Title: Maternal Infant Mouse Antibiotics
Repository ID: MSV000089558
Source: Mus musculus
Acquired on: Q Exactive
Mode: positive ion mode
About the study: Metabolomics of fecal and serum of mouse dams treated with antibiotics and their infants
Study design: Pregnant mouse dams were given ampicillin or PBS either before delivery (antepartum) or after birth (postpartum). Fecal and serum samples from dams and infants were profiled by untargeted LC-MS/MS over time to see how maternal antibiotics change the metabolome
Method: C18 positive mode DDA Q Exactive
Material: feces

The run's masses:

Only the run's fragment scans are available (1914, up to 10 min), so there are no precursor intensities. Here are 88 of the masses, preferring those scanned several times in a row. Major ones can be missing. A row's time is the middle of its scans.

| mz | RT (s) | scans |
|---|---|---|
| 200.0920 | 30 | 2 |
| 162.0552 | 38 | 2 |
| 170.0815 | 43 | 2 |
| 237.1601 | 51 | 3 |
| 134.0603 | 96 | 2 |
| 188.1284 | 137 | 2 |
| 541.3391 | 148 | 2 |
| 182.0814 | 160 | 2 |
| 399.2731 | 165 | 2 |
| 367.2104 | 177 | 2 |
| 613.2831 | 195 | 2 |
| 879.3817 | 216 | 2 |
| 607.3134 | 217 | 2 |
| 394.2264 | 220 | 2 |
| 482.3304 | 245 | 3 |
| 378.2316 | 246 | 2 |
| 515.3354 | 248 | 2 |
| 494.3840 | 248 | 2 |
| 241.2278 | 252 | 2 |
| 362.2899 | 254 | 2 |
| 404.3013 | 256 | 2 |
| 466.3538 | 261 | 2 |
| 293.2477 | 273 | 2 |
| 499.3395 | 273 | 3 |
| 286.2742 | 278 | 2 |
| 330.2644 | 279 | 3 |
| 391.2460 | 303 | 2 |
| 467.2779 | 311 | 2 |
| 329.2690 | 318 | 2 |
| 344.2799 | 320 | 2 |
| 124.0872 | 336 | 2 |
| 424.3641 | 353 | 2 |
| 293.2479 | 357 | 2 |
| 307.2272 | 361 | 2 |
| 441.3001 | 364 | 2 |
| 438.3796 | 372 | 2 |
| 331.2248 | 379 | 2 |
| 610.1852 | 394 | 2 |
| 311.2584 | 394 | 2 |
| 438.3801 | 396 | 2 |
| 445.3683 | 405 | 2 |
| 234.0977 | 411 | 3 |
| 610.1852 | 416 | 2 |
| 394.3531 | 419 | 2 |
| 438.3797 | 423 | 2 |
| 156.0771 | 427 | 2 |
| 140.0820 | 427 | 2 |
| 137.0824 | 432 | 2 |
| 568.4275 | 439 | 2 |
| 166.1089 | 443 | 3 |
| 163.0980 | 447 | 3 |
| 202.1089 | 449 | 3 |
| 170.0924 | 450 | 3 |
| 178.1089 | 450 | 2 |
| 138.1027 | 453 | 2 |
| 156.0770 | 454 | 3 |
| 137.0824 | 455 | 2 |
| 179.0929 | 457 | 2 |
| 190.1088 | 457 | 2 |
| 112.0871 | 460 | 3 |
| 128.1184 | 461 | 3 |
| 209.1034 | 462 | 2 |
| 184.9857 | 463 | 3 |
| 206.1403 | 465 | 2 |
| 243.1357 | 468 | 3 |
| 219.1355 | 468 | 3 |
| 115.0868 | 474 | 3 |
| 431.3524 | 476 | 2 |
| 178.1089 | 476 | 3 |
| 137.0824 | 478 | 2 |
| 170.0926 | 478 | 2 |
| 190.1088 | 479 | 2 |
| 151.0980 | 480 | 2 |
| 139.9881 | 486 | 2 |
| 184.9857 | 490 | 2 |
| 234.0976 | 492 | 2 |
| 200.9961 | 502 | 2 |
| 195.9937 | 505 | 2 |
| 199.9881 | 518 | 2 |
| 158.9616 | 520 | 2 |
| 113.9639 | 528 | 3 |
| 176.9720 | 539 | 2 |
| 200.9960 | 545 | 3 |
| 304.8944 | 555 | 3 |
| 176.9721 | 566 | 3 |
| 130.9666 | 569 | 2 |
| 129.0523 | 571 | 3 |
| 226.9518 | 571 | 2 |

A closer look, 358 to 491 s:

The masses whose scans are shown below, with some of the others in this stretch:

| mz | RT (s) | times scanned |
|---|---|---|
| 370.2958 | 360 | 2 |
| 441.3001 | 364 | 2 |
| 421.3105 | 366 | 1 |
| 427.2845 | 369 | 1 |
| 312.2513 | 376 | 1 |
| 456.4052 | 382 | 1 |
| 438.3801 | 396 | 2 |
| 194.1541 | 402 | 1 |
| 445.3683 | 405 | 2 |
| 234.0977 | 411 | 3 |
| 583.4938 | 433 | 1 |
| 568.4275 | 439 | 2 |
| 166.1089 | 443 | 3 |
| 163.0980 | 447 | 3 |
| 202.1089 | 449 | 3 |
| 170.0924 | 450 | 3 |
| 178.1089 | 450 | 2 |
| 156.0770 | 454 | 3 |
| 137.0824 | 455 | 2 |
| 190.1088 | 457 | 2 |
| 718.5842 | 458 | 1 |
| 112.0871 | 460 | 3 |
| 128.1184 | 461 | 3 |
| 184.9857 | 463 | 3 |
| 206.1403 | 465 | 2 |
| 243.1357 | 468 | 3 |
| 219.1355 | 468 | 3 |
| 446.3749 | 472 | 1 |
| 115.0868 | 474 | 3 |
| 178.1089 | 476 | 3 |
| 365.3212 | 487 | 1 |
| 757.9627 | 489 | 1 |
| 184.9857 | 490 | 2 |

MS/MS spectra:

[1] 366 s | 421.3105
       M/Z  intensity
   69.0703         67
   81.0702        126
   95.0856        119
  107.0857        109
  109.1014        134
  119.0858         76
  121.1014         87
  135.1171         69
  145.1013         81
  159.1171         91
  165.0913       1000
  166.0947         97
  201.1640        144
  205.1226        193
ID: Fragments: 205.1226 C13H17O2+, 201.1640 C15H21+, 165.0913 C10H13O2+, 109.1014 C8H13+, 95.0856 C7H11+, 81.0702 C6H9+. The ion is C29H41O2+. Estimated probability 0.92.
Ranked candidates:
  CC(C)=CCCC(C)=CC=CC(C)=CC=CC1(C)CCc2c(C)c(O)c(C)c(C)c2O1 as [M+H]+: 0.19
  COc1cc(C)c(OC)c(CC=C(C)CC(O)C=C(C)CCC=C(C)C(O)CC=C(C)C)c1 as [M+H-2H2O]+ (in silico): 0.08
  none of these: 0.73

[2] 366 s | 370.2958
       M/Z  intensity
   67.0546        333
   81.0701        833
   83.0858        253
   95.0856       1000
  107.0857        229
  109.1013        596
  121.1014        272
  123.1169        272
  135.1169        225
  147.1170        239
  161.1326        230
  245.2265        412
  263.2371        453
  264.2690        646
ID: The ion is C21H40NO4+. Estimated probability 0.99.

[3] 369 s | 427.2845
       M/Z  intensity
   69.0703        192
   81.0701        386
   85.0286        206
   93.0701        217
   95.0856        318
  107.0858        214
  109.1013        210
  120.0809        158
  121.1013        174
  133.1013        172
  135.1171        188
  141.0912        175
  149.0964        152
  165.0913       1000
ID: Candidate ion formulas, none certain: C27H39O4+, score 0.86. Assuming C27H39O4+: assigned ions: 165.0913 C10H13O2+, 95.0856 C7H11+, 93.0701 C7H9+, 81.0701 C6H9+.

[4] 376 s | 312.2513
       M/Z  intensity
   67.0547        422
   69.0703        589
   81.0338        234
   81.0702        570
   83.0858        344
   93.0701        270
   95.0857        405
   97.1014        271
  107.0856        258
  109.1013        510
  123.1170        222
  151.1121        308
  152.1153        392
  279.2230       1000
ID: Fragments with one fitting formula: 109.1013 C8H13+, 95.0857 C7H11+, 81.0702 C6H9+, 69.0703 C5H9+, 67.0547 C5H7+.

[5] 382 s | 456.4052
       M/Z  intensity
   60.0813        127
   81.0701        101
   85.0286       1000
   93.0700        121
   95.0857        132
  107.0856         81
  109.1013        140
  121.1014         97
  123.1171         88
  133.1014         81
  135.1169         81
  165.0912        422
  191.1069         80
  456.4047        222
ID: Fragment formulas: 165.0912 C10H13O2+, 109.1013 C8H13+, 95.0857 C7H11+, 93.0700 C7H9+, 85.0286 C4H5O2+, 60.0813 C3H10N+. The ion is C27H54NO4+. Estimated probability 0.99. Class: Fatty Acyls.

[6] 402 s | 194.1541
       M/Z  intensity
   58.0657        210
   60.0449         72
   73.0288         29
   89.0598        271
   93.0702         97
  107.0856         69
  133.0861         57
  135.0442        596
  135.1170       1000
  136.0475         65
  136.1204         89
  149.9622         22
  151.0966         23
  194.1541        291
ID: Assigned product ions: 135.1170 C10H15+, 93.0702 C7H9+, 60.0449 C2H6NO+, 58.0657 C3H8N+. Likely formula C12H19NO ([M+H]+, ion C12H20NO+). Estimated probability 0.83.
Ranked candidates for C12H19NO [M+H]+:
  N-(1-adamantyl)acetamide, CC(=O)NC12CC3CC(CC(C3)C1)C2: 0.06
  N-(4,7,7-trimethyl-3-bicyclo[4.1.0]hept-4-enyl)acetamide, CC(=O)NC1CC2C(C=C1C)C2(C)C: 0.04
  none of these: 0.90

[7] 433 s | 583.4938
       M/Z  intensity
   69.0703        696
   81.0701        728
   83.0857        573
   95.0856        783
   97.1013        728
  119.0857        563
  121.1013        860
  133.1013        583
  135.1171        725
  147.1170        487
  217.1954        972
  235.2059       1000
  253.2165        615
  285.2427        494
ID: Formula C35H66O6 ([M+H]+), rings plus double bonds: 3. No structure assigned.

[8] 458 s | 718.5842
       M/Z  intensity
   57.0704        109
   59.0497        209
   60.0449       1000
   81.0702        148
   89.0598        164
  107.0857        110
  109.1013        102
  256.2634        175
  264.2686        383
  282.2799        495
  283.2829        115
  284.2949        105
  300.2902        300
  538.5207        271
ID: Fragment formulas: 538.5207 C34H68NO3+, 300.2902 C18H38NO2+, 282.2799 C18H36NO+, 264.2686 C18H34N+, 60.0449 C2H6NO+, 59.0497 C3H7O+. Likely formula C40H79NO9 ([M+H]+, ion C40H80NO9+). Estimated probability 0.93.

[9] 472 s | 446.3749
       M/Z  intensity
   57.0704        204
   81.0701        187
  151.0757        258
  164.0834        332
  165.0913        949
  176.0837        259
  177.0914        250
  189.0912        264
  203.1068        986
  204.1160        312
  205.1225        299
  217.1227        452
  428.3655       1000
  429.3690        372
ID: Peaks explained: 428.3655 C27H46N3O+, 217.1227 C14H17O2+, 203.1068 C13H15O2+, 165.0913 C10H13O2+. C27H48N3O2+ fits the precursor's mass; [M+H]+ of C27H47N3O2. Structure not assigned.

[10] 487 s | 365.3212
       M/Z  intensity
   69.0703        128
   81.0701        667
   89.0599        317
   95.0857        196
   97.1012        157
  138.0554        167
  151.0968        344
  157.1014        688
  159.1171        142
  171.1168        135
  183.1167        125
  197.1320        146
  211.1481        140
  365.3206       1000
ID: Peaks explained: 197.1320 C15H17+, 159.1171 C12H15+, 157.1014 C12H13+, 97.1012 C7H13+, 95.0857 C7H11+, 81.0701 C6H9+. Tentative composition C27H41+. Estimated probability 0.74.

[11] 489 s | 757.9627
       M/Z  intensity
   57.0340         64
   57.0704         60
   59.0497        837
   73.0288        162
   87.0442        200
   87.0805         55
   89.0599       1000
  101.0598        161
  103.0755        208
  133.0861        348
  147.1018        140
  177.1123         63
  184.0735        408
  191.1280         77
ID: Fragments with one fitting formula: 133.0861 C6H13O3+, 103.0755 C5H11O2+, 89.0599 C4H9O2+, 87.0442 C4H7O2+, 59.0497 C3H7O+. Often a marker: 133.0861 (polyethylene glycol unit), 89.0599 (polyethylene glycol unit); isomers are possible.

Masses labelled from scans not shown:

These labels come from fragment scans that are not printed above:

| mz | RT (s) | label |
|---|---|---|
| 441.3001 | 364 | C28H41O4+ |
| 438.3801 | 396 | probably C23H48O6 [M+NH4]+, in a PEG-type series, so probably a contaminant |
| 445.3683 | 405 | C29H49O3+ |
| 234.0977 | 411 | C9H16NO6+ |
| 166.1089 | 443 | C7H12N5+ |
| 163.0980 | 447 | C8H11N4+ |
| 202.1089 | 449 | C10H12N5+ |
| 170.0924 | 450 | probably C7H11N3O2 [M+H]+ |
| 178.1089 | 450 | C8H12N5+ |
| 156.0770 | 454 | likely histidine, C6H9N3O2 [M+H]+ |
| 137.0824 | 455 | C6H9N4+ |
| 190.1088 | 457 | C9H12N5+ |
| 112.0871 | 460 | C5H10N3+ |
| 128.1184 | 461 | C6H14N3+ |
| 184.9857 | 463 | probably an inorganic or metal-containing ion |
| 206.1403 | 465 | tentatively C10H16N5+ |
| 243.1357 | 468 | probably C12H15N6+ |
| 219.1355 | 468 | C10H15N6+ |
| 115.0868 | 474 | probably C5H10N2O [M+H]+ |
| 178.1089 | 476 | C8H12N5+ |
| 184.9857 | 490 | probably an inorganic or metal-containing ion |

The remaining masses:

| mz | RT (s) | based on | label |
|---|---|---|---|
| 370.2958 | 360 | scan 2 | C21H40NO4+ |
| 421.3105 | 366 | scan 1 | C29H41O2+ |
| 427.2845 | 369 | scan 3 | unlabelled |
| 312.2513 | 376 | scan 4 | unlabelled |
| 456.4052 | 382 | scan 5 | C27H54NO4+ |
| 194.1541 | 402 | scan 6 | probably C12H19NO [M+H]+ |
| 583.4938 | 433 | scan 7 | probably C35H66O6 [M+H]+ |
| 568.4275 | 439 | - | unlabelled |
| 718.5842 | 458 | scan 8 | probably C40H79NO9 [M+H]+ |
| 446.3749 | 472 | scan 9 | probably C27H47N3O2 [M+H]+ |
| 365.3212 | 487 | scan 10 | tentatively C27H41+ |
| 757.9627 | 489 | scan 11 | unlabelled |